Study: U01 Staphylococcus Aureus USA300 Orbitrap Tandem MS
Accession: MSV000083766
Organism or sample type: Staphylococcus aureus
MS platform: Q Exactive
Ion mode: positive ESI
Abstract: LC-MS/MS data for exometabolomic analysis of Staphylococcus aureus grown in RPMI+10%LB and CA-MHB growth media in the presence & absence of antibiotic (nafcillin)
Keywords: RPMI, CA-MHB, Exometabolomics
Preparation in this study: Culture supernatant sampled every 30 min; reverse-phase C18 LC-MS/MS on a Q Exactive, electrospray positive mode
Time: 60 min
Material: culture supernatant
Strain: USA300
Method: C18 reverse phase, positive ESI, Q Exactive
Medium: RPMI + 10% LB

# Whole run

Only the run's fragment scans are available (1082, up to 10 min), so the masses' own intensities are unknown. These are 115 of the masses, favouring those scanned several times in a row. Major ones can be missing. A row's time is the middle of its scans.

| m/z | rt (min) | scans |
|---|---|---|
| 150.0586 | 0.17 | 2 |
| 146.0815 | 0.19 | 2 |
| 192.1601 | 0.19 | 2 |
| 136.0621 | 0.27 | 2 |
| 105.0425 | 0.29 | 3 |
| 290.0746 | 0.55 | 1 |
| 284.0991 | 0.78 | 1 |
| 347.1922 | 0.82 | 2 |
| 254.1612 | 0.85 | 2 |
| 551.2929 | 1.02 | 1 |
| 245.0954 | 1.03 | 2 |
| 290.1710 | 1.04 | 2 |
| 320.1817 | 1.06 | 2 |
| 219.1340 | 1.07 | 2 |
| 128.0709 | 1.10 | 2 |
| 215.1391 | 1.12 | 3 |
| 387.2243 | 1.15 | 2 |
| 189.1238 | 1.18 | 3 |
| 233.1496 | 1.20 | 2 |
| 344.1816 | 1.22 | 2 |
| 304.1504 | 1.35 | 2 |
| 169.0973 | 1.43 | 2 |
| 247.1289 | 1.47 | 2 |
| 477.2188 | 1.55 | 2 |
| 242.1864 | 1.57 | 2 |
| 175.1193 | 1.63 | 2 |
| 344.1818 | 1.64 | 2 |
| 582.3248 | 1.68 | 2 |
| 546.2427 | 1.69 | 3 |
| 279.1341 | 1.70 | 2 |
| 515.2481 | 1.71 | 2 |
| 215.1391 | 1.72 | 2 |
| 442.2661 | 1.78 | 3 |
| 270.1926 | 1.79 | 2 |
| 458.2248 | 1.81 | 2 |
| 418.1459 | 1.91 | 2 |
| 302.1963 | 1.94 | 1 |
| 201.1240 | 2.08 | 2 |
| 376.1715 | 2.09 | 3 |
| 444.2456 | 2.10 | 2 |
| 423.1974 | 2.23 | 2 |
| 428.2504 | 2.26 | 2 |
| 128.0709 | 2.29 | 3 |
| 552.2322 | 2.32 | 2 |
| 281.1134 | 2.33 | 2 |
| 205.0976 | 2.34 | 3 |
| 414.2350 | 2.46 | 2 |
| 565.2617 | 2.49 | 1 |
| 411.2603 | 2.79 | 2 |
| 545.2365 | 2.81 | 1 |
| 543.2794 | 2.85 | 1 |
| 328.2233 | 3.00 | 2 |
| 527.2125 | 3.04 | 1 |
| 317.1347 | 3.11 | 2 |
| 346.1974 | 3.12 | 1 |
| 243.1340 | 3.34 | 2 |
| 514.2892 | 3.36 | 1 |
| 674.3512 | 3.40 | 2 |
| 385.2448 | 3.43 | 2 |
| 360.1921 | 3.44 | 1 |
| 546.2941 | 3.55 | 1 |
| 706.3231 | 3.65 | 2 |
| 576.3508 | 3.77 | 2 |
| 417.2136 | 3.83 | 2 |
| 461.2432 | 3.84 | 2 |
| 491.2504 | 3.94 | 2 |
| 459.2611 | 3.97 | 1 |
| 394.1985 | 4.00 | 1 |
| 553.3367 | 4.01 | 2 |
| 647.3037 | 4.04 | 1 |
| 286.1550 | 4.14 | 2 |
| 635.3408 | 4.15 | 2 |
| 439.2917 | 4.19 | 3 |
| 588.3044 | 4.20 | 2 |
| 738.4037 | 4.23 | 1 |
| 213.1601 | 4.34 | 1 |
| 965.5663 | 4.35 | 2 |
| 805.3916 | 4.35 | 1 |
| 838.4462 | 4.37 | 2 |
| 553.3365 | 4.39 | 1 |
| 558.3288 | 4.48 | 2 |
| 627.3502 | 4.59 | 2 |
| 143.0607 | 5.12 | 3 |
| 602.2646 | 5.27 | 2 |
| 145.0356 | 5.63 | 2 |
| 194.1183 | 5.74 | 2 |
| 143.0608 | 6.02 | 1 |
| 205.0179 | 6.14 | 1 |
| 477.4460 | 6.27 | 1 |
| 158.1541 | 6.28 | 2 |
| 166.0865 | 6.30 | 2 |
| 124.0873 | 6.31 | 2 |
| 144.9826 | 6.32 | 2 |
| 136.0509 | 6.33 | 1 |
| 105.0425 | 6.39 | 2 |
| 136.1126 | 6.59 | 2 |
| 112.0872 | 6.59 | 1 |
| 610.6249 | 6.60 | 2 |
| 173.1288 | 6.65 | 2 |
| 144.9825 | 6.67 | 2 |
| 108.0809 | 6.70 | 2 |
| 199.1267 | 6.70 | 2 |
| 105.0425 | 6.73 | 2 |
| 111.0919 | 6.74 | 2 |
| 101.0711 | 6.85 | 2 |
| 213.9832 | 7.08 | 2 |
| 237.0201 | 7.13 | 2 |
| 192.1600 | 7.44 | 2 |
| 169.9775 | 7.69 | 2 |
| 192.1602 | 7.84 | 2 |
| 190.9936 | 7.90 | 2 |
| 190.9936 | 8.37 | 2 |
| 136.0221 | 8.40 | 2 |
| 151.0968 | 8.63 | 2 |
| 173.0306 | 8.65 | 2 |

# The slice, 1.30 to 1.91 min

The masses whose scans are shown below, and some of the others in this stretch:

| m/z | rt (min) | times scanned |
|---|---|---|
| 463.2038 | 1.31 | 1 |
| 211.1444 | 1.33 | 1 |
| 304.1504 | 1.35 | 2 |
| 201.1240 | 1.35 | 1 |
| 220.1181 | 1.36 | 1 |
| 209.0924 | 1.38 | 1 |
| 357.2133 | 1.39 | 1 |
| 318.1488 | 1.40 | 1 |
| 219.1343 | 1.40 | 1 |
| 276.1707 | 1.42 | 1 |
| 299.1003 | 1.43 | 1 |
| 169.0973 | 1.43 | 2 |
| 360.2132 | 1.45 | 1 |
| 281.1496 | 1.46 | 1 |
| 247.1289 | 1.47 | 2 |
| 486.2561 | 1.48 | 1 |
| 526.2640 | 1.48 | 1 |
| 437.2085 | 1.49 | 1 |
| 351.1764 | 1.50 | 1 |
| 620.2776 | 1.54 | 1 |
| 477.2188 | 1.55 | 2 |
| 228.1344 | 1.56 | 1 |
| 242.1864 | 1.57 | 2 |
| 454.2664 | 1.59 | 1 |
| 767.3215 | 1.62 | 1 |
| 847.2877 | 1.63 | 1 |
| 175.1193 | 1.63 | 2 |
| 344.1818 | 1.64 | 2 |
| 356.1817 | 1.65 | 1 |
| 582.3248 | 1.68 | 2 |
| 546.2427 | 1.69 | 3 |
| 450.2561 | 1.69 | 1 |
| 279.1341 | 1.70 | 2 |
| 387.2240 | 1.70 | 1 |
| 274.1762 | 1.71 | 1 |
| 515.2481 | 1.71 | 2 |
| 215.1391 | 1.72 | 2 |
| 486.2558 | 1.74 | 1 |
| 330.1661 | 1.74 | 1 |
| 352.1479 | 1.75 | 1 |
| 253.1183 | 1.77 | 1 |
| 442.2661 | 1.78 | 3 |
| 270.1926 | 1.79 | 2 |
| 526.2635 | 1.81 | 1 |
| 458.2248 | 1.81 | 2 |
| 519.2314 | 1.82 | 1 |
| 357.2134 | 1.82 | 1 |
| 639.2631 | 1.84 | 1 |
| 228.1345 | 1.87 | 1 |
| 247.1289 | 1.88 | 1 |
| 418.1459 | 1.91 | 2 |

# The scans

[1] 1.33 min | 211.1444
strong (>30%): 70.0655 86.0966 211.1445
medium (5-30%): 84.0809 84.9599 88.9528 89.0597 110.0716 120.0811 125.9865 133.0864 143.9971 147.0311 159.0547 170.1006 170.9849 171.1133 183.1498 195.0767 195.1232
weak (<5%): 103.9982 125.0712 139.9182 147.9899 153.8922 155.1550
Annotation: Ion formula C11H19N2O2+; adduct and structure open. (p = 0.98). Class: Carboxylic acids and derivatives.
Assigned peaks: m/z 70.0655 C4H8N+ | m/z 84.0809 C5H10N+ | m/z 86.0966 C5H12N+ | m/z 120.0811 C8H10N+ loss of C3H9NO2 | m/z 125.0712 C6H9N2O+ loss of C5H10O | m/z 155.1550 C9H19N2+ loss of C2O2 | m/z 171.1133 C8H15N2O2+ loss of C3H4 | m/z 183.1498 C10H19N2O+ loss of CO | m/z 211.1445 C11H19N2O2+ (precursor)

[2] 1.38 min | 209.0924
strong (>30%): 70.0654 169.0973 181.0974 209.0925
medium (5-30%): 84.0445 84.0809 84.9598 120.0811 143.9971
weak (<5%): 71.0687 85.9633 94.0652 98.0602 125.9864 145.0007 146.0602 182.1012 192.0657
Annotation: Ion formula probably C10H13N2O3+. (p = 0.83).
Assigned peaks: m/z 70.0654 C4H8N+ | m/z 84.0445 C4H6NO+ | m/z 84.0809 C5H10N+ | m/z 120.0811 C8H10N+ loss of C2H3NO3 | m/z 181.0974 C9H13N2O2+ loss of CO | m/z 192.0657 C10H10NO3+ loss of NH3 | m/z 209.0925 C10H13N2O3+ (precursor)

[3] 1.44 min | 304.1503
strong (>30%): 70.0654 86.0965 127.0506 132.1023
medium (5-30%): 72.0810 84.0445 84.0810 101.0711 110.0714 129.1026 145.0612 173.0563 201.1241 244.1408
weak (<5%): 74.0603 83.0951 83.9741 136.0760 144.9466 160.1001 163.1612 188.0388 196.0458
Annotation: C12H22N3O6+; most likely C12H21N3O6 as [M+H]+. No structure assigned. (p = 0.98).
Candidates for C12H21N3O6 [M+H]+, with the chance of each: Gly-Asp-Ile, CCC(C)C(NC(=O)C(CC(=O)O)NC(=O)CN)C(=O)O: 11% | other: 89%
Assigned peaks: m/z 70.0654 C4H8N+ | m/z 72.0810 C4H10N+ | m/z 74.0603 C3H8NO+ | m/z 84.0445 C4H6NO+ | m/z 84.0810 C5H10N+ | m/z 86.0965 C5H12N+ | m/z 101.0711 C4H9N2O+ | m/z 110.0714 C5H8N3+ | m/z 127.0506 C5H7N2O2+ | m/z 129.1026 C6H13N2O+ | m/z 132.1023 C6H14NO2+ | m/z 136.0760 C8H10NO+ | m/z 145.0612 C5H9N2O3+ | m/z 173.0563 C6H9N2O4+ | m/z 201.1241 C9H17N2O3+

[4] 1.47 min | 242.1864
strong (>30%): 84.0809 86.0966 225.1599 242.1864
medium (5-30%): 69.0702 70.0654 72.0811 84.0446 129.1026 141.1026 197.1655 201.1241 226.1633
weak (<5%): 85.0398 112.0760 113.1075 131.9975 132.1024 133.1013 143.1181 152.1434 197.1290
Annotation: C12H24N3O2+; most likely C12H23N3O2 as [M+H]+. No structure assigned. (p = 0.72).
Candidates for C12H23N3O2 [M+H]+, with the chance of each: 3-(4-aminobutyl)-6-(2-methylpropyl)piperazine-2,5-dione, CC(C)CC1NC(=O)C(CCCCN)NC1=O: 40% | 3-(4-aminobutyl)-6-[(2S)-butan-2-yl]piperazine-2,5-dione, CCC(C)C1NC(=O)C(CCCCN)NC1=O (in silico): 10% | other: 50%
Assigned peaks: m/z 69.0702 C5H9+ | m/z 70.0654 C4H8N+ | m/z 72.0811 C4H10N+ | m/z 84.0446 C4H6NO+ | m/z 84.0809 C5H10N+ | m/z 86.0966 C5H12N+ | m/z 129.1026 C6H13N2O+ | m/z 132.1024 C6H14NO2+ | m/z 141.1026 C7H13N2O+ | m/z 197.1290 C10H17N2O2+ loss of C2H7N | m/z 197.1655 C11H21N2O+ loss of CH3NO | m/z 225.1599 C12H21N2O2+ loss of NH3 | m/z 242.1864 C12H24N3O2+ (precursor)

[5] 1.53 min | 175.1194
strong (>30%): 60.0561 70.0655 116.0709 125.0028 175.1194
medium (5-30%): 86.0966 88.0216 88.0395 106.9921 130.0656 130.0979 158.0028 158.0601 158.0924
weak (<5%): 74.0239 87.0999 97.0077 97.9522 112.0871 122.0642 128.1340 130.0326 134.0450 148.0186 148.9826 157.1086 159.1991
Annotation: [M+H]+ of C6H14N4O2. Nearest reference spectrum Arginine, N=C(N)NCCCC(N)C(=O)O; the fit is partial, so an isomer is as likely.
Assigned peaks: m/z 70.0655 C4H8N+ | m/z 112.0871 C5H10N3+ loss of CH5NO2 | m/z 116.0709 C5H10NO2+ loss of CH5N3 | m/z 130.0979 C5H12N3O+ loss of CH3NO | m/z 157.1086 C6H13N4O+ loss of H2O | m/z 158.0924 C6H12N3O2+ loss of NH3 | m/z 175.1194 C6H15N4O2+ (precursor)

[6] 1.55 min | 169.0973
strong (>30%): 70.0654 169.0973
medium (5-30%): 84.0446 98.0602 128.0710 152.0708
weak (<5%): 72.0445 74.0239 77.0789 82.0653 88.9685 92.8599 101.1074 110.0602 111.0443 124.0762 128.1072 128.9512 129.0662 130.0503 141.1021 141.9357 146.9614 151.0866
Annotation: Ion formula C8H13N2O2+; adduct and structure open. (p = 1.00).
Assigned peaks: m/z 70.0654 C4H8N+ loss of C4H5NO2 | m/z 72.0445 C3H6NO+ loss of C5H7NO | m/z 74.0239 C2H4NO2+ loss of C6H9N | m/z 82.0653 C5H8N+ loss of C3H5NO2 | m/z 84.0446 C4H6NO+ loss of C4H7NO | m/z 98.0602 C5H8NO+ loss of C3H5NO | m/z 110.0602 C6H8NO+ loss of C2H5NO | m/z 111.0443 C6H7O2+ loss of C2H6N2 | m/z 124.0762 C7H10NO+ loss of CH3NO | m/z 128.0710 C6H10NO2+ loss of C2H3N | m/z 129.0662 C5H9N2O2+ loss of C3H4 | m/z 141.1021 C7H13N2O+ loss of CO | m/z 151.0866 C8H11N2O+ loss of H2O | m/z 152.0708 C8H10NO2+ loss of NH3 | m/z 169.0973 C8H13N2O2+ (precursor)

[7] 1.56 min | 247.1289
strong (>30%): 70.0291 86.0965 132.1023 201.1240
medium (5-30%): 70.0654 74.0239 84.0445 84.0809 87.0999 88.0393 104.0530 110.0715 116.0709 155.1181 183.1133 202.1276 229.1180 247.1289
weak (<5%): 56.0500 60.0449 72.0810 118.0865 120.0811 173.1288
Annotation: C10H19N2O5+; most likely C10H18N2O5 as [M+H]+. No structure assigned. (p = 0.96).
Candidates for C10H18N2O5 [M+H]+, with the chance of each: beta-Aspartylleucine, CC(C)CC(NC(=O)CC(N)C(=O)O)C(=O)O: 43% | Asp-Ile, CCC(C)C(NC(=O)C(N)CC(=O)O)C(=O)O: 3% | other: 54%
Assigned peaks: m/z 70.0291 C3H4NO+ | m/z 70.0654 C4H8N+ | m/z 74.0239 C2H4NO2+ | m/z 84.0445 C4H6NO+ | m/z 84.0809 C5H10N+ | m/z 86.0965 C5H12N+ | m/z 88.0393 C3H6NO2+ | m/z 116.0709 C5H10NO2+ | m/z 120.0811 C8H10N+ | m/z 132.1023 C6H14NO2+ | m/z 155.1181 C8H15N2O+ loss of C2H4O4 | m/z 183.1133 C9H15N2O2+ loss of CH2O2 + H2O | m/z 201.1240 C9H17N2O3+ loss of CH2O2 | m/z 229.1180 C10H17N2O4+ loss of H2O | m/z 247.1289 C10H19N2O5+ (precursor)

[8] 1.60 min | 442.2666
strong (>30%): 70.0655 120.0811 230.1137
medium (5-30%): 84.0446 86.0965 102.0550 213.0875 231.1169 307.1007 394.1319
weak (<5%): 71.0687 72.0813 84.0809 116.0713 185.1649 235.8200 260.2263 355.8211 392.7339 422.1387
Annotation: C20H36N5O6+; most likely C20H35N5O6 as [M+H]+. No structure assigned. (p = 0.94).
Candidates for C20H35N5O6 [M+H]+, with the chance of each: CC(C)CC(N)C(=O)NC(C(=O)N1CCCC1C(=O)NC(CC(N)=O)C(=O)O)C(C)C (in silico): 7% | CCC(C)C(N)C(=O)NC(C(=O)N1CCCC1C(=O)NC(CC(N)=O)C(=O)O)C(C)C (in silico): 4% | other: 89%
Assigned peaks: m/z 70.0655 C4H8N+ | m/z 84.0446 C4H6NO+ | m/z 86.0965 C5H12N+ | m/z 102.0550 C4H8NO2+ | m/z 120.0811 C8H10N+ | m/z 213.0875 C9H13N2O4+ | m/z 230.1137 C9H16N3O4+

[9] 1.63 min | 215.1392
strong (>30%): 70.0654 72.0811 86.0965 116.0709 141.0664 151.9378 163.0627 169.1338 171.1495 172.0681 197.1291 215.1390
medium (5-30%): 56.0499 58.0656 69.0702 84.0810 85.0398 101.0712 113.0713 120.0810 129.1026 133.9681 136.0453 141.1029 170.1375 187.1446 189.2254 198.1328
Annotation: Ion formula C10H19N2O3+; adduct and structure open. Possibly formed in the source. (p = 1.00).
Assigned peaks: m/z 56.0499 C3H6N+ | m/z 58.0656 C3H8N+ | m/z 69.0702 C5H9+ | m/z 70.0654 C4H8N+ | m/z 72.0811 C4H10N+ | m/z 84.0810 C5H10N+ | m/z 85.0398 C3H5N2O+ | m/z 86.0965 C5H12N+ | m/z 101.0712 C4H9N2O+ | m/z 113.0713 C5H9N2O+ | m/z 116.0709 C5H10NO2+ loss of C5H9NO | m/z 120.0810 C8H10N+ | m/z 129.1026 C6H13N2O+ loss of C4H6O2 | m/z 141.0664 C6H9N2O2+ loss of C4H10O | m/z 141.1029 C7H13N2O+ loss of C3H6O2 | m/z 169.1338 C9H17N2O+ loss of CH2O2 | m/z 171.1495 C9H19N2O+ loss of CO2 | m/z 187.1446 C9H19N2O2+ loss of CO | m/z 197.1291 C10H17N2O2+ loss of H2O | m/z 215.1390 C10H19N2O3+ (precursor)

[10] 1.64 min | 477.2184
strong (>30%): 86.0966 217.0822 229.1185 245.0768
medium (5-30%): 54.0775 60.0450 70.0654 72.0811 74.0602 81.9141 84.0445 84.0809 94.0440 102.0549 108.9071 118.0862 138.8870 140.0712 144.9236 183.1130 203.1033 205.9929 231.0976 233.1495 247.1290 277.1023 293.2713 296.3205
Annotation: C19H33N4O10+; most likely C19H32N4O10 as [M+H]+. No structure assigned. (p = 0.97). Class: Polypeptides.
Assigned peaks: m/z 60.0450 C2H6NO+ | m/z 70.0654 C4H8N+ | m/z 72.0811 C4H10N+ | m/z 74.0602 C3H8NO+ | m/z 84.0445 C4H6NO+ | m/z 84.0809 C5H10N+ | m/z 86.0966 C5H12N+ | m/z 102.0549 C4H8NO2+ | m/z 118.0862 C5H12NO2+ | m/z 140.0712 C7H10NO2+ | m/z 183.1130 C9H15N2O2+ | m/z 203.1033 C8H15N2O4+ | m/z 205.9929 C5H4NO8+ | m/z 217.0822 C8H13N2O5+ | m/z 229.1185 C10H17N2O4+ | m/z 231.0976 C9H15N2O5+ | m/z 233.1495 C10H21N2O4+ | m/z 245.0768 C9H13N2O6+ | m/z 247.1290 C10H19N2O5+

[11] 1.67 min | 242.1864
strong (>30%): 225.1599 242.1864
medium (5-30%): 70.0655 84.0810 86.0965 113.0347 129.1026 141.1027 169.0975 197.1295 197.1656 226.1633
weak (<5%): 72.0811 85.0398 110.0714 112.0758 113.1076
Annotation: C12H24N3O2+; most likely C12H23N3O2 as [M+H]+. No structure assigned. (p = 0.74).
Candidates for C12H23N3O2 [M+H]+, with the chance of each: 3-(4-aminobutyl)-6-(2-methylpropyl)piperazine-2,5-dione, CC(C)CC1NC(=O)C(CCCCN)NC1=O: 40% | 3-(4-aminobutyl)-6-[(2S)-butan-2-yl]piperazine-2,5-dione, CCC(C)C1NC(=O)C(CCCCN)NC1=O (in silico): 10% | other: 50%
Assigned peaks: m/z 70.0655 C4H8N+ | m/z 84.0810 C5H10N+ | m/z 85.0398 C3H5N2O+ | m/z 86.0965 C5H12N+ | m/z 112.0758 C6H10NO+ | m/z 113.0347 C4H5N2O2+ | m/z 113.1076 C6H13N2+ | m/z 129.1026 C6H13N2O+ | m/z 141.1027 C7H13N2O+ | m/z 169.0975 C8H13N2O2+ loss of C4H11N | m/z 197.1295 C10H17N2O2+ loss of C2H7N | m/z 197.1656 C11H21N2O+ loss of CH3NO | m/z 225.1599 C12H21N2O2+ loss of NH3 | m/z 242.1864 C12H24N3O2+ (precursor)

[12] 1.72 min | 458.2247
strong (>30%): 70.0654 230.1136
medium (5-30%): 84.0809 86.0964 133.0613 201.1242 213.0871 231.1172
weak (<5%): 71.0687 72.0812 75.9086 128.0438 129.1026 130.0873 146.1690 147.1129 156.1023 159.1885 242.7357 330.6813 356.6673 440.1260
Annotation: C19H32N5O8+; most likely C19H31N5O8 as [M+H]+. No structure assigned. (p = 0.98). Class: Polypeptides.
Candidates for C19H31N5O8 [M+H]+, with the chance of each: CCC(C)C(NC(=O)C(N)CC(=O)O)C(=O)N1CCCC1C(=O)NC(CC(N)=O)C(=O)O (in silico): 14% | other: 86%
Assigned peaks: m/z 70.0654 C4H8N+ | m/z 84.0809 C5H10N+ | m/z 86.0964 C5H12N+ | m/z 129.1026 C6H13N2O+ | m/z 133.0613 C4H9N2O3+ | m/z 201.1242 C9H17N2O3+ | m/z 213.0871 C9H13N2O4+ | m/z 230.1136 C9H16N3O4+

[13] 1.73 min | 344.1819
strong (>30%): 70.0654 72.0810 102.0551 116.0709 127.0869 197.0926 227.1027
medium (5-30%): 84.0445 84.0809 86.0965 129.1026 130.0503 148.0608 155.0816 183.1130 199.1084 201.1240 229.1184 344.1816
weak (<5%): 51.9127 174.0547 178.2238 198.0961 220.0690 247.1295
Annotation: C15H26N3O6+; most likely C15H25N3O6 as [M+H]+. No structure assigned. (p = 1.00).
Assigned peaks: m/z 70.0654 C4H8N+ | m/z 72.0810 C4H10N+ | m/z 84.0445 C4H6NO+ | m/z 84.0809 C5H10N+ | m/z 86.0965 C5H12N+ | m/z 102.0551 C4H8NO2+ | m/z 116.0709 C5H10NO2+ | m/z 127.0869 C6H11N2O+ | m/z 129.1026 C6H13N2O+ | m/z 130.0503 C5H8NO3+ | m/z 148.0608 C5H10NO4+ | m/z 155.0816 C7H11N2O2+ | m/z 183.1130 C9H15N2O2+ | m/z 197.0926 C9H13N2O3+ | m/z 199.1084 C9H15N2O3+ | m/z 201.1240 C9H17N2O3+ | m/z 227.1027 C10H15N2O4+ | m/z 229.1184 C10H17N2O4+ | m/z 344.1816 C15H26N3O6+ (precursor)

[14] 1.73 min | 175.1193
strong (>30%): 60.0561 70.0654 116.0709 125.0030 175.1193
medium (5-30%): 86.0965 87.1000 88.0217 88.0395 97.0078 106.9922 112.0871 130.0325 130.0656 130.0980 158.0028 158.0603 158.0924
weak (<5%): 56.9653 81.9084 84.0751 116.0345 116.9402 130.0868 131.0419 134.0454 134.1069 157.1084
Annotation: Arginine, NC(N)=NCCCC(N)C(=O)O; C6H14N4O2, [M+H]+. No standard was run. (p = 0.91). Class: Carboxylic acids and derivatives.
Candidates for C6H14N4O2 [M+H]+, with the chance of each: Arginine, NC(N)=NCCCC(N)C(=O)O: 91% | other: 9%
Assigned peaks: m/z 70.0654 C4H8N+ | m/z 86.0965 C5H12N+ loss of CH3N3O2 | m/z 88.0395 C3H6NO2+ loss of C3H9N3 | m/z 112.0871 C5H10N3+ loss of CH5NO2 | m/z 116.0709 C5H10NO2+ loss of CH5N3 | m/z 130.0980 C5H12N3O+ loss of CH3NO | m/z 157.1084 C6H13N4O+ loss of H2O | m/z 158.0924 C6H12N3O2+ loss of NH3 | m/z 175.1193 C6H15N4O2+ (precursor)

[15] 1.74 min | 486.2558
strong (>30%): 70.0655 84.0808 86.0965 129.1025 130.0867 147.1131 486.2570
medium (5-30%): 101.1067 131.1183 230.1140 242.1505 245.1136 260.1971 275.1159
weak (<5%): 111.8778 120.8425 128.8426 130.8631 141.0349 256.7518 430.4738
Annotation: Ion formula C21H36N5O8+; adduct and structure open. (p = 0.92). Class: Polypeptides.
Candidates for C21H35N5O8 [M+H]+, with the chance of each: CC(C)CC(NC(=O)C(CC(=O)O)NC(=O)C1CCC(=O)N1)C(=O)NC(CCCCN)C(=O)O (in silico): 12% | CCC(C)C(NC(=O)C(CC(=O)O)NC(=O)C1CCC(=O)N1)C(=O)NC(CCCCN)C(=O)O (in silico): 3% | other: 85%
Assigned peaks: m/z 70.0655 C4H8N+ | m/z 84.0808 C5H10N+ | m/z 86.0965 C5H12N+ | m/z 101.1067 C5H13N2+ | m/z 129.1025 C6H13N2O+ | m/z 130.0867 C6H12NO2+ | m/z 131.1183 C6H15N2O+ | m/z 147.1131 C6H15N2O2+ | m/z 230.1140 C9H16N3O4+ | m/z 242.1505 C11H20N3O3+ | m/z 245.1136 C10H17N2O5+ | m/z 260.1971 C12H26N3O3+ | m/z 486.2570 C21H36N5O8+ (precursor)

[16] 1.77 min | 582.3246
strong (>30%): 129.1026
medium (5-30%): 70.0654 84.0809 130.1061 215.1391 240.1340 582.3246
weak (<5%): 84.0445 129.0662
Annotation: Ion formula C26H44N7O8+; adduct and structure open. (p = 0.93). Class: Polypeptides.
Assigned peaks: m/z 70.0654 C4H8N+ | m/z 84.0809 C5H10N+ | m/z 129.1026 C6H13N2O+ | m/z 215.1391 C10H19N2O3+ | m/z 240.1340 C11H18N3O3+ | m/z 582.3246 C26H44N7O8+ (precursor)

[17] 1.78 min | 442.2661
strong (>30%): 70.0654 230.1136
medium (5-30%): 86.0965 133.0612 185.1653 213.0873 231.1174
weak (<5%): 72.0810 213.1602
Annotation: C20H36N5O6+; most likely C20H35N5O6 as [M+H]+. No structure assigned. (p = 1.00).
Candidates for C20H35N5O6 [M+H]+, with the chance of each: CC(C)CC(N)C(=O)NC(C(=O)N1CCCC1C(=O)NC(CC(N)=O)C(=O)O)C(C)C (in silico): 7% | CCC(C)C(N)C(=O)NC(C(=O)N1CCCC1C(=O)NC(CC(N)=O)C(=O)O)C(C)C (in silico): 4% | other: 89%
Assigned peaks: m/z 70.0654 C4H8N+ | m/z 86.0965 C5H12N+ | m/z 133.0612 C4H9N2O3+ | m/z 185.1653 C10H21N2O+ | m/z 213.0873 C9H13N2O4+ | m/z 230.1136 C9H16N3O4+

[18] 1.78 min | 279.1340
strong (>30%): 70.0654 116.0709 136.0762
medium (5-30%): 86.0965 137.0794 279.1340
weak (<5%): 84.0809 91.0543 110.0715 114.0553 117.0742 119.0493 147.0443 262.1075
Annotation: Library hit: tyrosyl-proline; C14H18N2O4; [M+H]+; NC(Cc1ccc(O)cc1)C(=O)N1CCCC1C(=O)O. Compound class: Organic acids and derivatives / Carboxylic acids and derivatives.
Assigned peaks: m/z 70.0654 C4H8N+ pyrrolinium (proline/pyrrolidine immonium) | m/z 84.0809 C5H10N+ | m/z 86.0965 C5H12N+ | m/z 91.0543 C7H7+ benzyl/tropylium | m/z 114.0553 C5H8NO2+ | m/z 116.0709 C5H10NO2+ | m/z 119.0493 C8H7O+ | m/z 136.0762 C8H10NO+ tyrosine immonium | m/z 147.0443 C9H7O2+ | m/z 262.1075 C14H16NO4+ loss of NH3 | m/z 279.1340 C14H19N2O4+ (precursor)

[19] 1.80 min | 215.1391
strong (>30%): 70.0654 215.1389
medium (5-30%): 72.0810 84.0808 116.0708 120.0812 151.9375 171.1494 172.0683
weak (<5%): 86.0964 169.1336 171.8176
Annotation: Ion formula C10H19N2O3+; adduct and structure open. (p = 1.00). Class: Carboxylic acids and derivatives. Possibly formed in the source.
Assigned peaks: m/z 70.0654 C4H8N+ | m/z 72.0810 C4H10N+ | m/z 84.0808 C5H10N+ | m/z 86.0964 C5H12N+ | m/z 116.0708 C5H10NO2+ loss of C5H9NO | m/z 120.0812 C8H10N+ | m/z 169.1336 C9H17N2O+ loss of CH2O2 | m/z 171.1494 C9H19N2O+ loss of CO2 | m/z 215.1389 C10H19N2O3+ (precursor)

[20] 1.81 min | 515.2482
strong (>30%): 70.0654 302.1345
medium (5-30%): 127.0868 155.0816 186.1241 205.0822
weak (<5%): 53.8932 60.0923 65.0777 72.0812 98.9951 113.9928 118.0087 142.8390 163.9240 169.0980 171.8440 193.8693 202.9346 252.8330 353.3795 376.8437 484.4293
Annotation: C21H35N6O9+; most likely C21H34N6O9 as [M+H]+. No structure assigned. (p = 0.97). Class: Carboxylic acids and derivatives.
Candidates for C21H34N6O9 [M+H]+, with the chance of each: CC(C)C(NC(=O)C(N)CC(N)=O)C(=O)N1CCCC1C(=O)NCC(=O)NC(CCC(=O)O)C(=O)O (in silico): 21% | other: 79%
Assigned peaks: m/z 70.0654 C4H8N+ | m/z 72.0812 C4H10N+ | m/z 127.0868 C6H11N2O+ | m/z 155.0816 C7H11N2O2+ | m/z 169.0980 C8H13N2O2+ | m/z 186.1241 C8H16N3O2+ | m/z 205.0822 C7H13N2O5+ | m/z 302.1345 C12H20N3O6+

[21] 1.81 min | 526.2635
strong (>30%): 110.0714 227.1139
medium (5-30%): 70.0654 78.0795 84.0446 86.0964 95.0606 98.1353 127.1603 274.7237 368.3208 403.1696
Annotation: C22H36N7O8+; most likely C22H35N7O8 as [M+H]+. No structure assigned. (p = 0.94).
Candidates for C22H35N7O8 [M+H]+, with the chance of each: CCC(C)C(NC(=O)CNC(=O)C(N)CCC(=O)O)C(=O)NC(Cc1cnc[nH]1)C(=O)NC(C)C(=O)O (in silico): 14% | CC(C)CC(NC(=O)CNC(=O)C(N)CCC(=O)O)C(=O)NC(Cc1cnc[nH]1)C(=O)NC(C)C(=O)O: 8% | other: 78%
Assigned peaks: m/z 70.0654 C4H8N+ | m/z 84.0446 C4H6NO+ | m/z 86.0964 C5H12N+ | m/z 95.0606 C5H7N2+ | m/z 110.0714 C5H8N3+

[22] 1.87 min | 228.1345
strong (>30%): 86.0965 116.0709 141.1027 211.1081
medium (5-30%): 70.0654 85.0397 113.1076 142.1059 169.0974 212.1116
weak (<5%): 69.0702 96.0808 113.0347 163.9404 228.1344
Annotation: C10H18N3O3+; most likely C10H17N3O3 as [M+H]+. No structure assigned. (p = 0.86). Class: Carboxylic acids and derivatives.
Candidates for C10H17N3O3 [M+H]+, with the chance of each: Cordycedipeptide A, CCC(C)C1NC(=O)C(CC(N)=O)NC1=O: 39% | CC(C)CC1NC(=O)C(CC(N)=O)NC1=O: 20% | other: 41%
Assigned peaks: m/z 70.0654 C4H8N+ | m/z 85.0397 C3H5N2O+ | m/z 86.0965 C5H12N+ | m/z 113.1076 C6H13N2+ | m/z 116.0709 C5H10NO2+ | m/z 141.1027 C7H13N2O+ loss of C3H5NO2 | m/z 169.0974 C8H13N2O2+ loss of C2H5NO | m/z 211.1081 C10H15N2O3+ loss of NH3 | m/z 228.1344 C10H18N3O3+ (precursor)

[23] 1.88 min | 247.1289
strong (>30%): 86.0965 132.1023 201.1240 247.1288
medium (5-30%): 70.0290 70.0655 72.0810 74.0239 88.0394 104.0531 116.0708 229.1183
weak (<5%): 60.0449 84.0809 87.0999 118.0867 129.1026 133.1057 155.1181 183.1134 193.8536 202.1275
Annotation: C10H19N2O5+; most likely C10H18N2O5 as [M+H]+. No structure assigned. (p = 0.97).
Candidates for C10H18N2O5 [M+H]+, with the chance of each: beta-Aspartylleucine, CC(C)CC(NC(=O)CC(N)C(=O)O)C(=O)O: 43% | Asp-Ile, CCC(C)C(NC(=O)C(N)CC(=O)O)C(=O)O: 3% | other: 54%
Assigned peaks: m/z 70.0290 C3H4NO+ | m/z 70.0655 C4H8N+ | m/z 72.0810 C4H10N+ | m/z 74.0239 C2H4NO2+ | m/z 86.0965 C5H12N+ | m/z 88.0394 C3H6NO2+ | m/z 116.0708 C5H10NO2+ | m/z 118.0867 C5H12NO2+ | m/z 132.1023 C6H14NO2+ | m/z 201.1240 C9H17N2O3+ loss of CH2O2 | m/z 229.1183 C10H17N2O4+ loss of H2O | m/z 247.1288 C10H19N2O5+ (precursor)

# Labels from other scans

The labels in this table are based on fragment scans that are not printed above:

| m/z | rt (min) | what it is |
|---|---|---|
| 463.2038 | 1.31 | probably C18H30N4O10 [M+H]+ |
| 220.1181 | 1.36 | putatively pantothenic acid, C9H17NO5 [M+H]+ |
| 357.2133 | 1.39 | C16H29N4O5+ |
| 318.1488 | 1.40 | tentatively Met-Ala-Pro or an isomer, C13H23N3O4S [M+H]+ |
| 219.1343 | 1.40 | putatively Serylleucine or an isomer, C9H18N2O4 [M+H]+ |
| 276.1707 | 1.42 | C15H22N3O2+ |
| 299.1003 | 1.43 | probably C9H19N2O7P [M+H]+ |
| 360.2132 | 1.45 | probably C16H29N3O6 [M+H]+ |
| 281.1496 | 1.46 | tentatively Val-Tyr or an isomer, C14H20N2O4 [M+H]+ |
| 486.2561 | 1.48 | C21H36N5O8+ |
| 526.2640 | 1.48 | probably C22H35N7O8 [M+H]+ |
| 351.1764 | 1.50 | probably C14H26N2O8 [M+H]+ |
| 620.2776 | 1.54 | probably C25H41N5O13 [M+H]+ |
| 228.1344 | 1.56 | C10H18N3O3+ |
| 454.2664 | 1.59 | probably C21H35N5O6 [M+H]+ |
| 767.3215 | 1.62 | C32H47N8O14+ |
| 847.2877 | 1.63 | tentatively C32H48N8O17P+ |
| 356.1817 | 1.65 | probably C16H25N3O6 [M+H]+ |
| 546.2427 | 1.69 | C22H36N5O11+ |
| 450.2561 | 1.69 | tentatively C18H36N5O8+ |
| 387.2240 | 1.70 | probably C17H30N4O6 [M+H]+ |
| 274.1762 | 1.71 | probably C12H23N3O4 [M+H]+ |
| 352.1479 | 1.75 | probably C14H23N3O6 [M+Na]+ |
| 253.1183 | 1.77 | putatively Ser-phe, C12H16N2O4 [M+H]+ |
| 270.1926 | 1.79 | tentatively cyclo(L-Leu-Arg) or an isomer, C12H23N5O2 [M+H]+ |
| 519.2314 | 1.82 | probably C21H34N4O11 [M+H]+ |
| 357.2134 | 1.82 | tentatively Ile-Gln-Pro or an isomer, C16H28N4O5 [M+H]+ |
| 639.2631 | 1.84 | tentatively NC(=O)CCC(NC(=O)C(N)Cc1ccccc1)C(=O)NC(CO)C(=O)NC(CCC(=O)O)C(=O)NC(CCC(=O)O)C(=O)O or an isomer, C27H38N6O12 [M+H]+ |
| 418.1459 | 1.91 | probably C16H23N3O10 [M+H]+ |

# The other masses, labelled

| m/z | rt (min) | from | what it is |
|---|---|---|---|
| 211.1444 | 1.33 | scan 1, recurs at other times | C11H19N2O2+ (perhaps background, or a peak's tail) |
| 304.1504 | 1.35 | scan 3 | probably C12H21N3O6 [M+H]+ |
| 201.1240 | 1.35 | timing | probably [M+H-H2O]+ of the molecule that gives 219.1343 (putatively Serylleucine or an isomer) |
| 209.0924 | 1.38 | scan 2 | tentatively C10H13N2O3+ |
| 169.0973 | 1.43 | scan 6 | C8H13N2O2+ |
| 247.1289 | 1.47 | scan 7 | probably C10H18N2O5 [M+H]+ |
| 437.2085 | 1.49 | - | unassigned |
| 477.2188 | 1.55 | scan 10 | probably C19H32N4O10 [M+H]+ |
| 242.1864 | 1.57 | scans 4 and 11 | probably C12H23N3O2 [M+H]+ |
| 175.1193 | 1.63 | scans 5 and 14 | Arginine, C6H14N4O2 [M+H]+ |
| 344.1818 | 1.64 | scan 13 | probably C15H25N3O6 [M+H]+ |
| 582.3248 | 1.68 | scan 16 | C26H44N7O8+ |
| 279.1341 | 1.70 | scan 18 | putatively tyrosyl-proline, C14H18N2O4 [M+H]+ |
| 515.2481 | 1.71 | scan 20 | probably C21H34N6O9 [M+H]+ |
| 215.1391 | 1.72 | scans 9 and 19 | C10H19N2O3+ |
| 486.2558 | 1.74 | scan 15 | C21H36N5O8+ |
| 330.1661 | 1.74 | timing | probably [M+H]+ of the molecule that gives 352.1479 (C14H23N3O6) |
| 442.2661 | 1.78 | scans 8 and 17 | probably C20H35N5O6 [M+H]+ |
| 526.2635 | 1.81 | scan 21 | probably C22H35N7O8 [M+H]+ |
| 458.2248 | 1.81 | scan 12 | probably C19H31N5O8 [M+H]+ |
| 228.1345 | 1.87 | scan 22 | probably C10H17N3O3 [M+H]+ |
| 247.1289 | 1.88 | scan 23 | probably C10H18N2O5 [M+H]+ |

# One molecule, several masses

- At 1.40 min, 2 masses probably come from one molecule, putatively Serylleucine or an isomer (C9H18N2O4): 219.1343 [M+H]+ and 201.1240 [M+H-H2O]+.
- At 1.75 min, 2 masses probably come from one molecule, C14H23N3O6: 352.1479 [M+Na]+ and 330.1661 [M+H]+.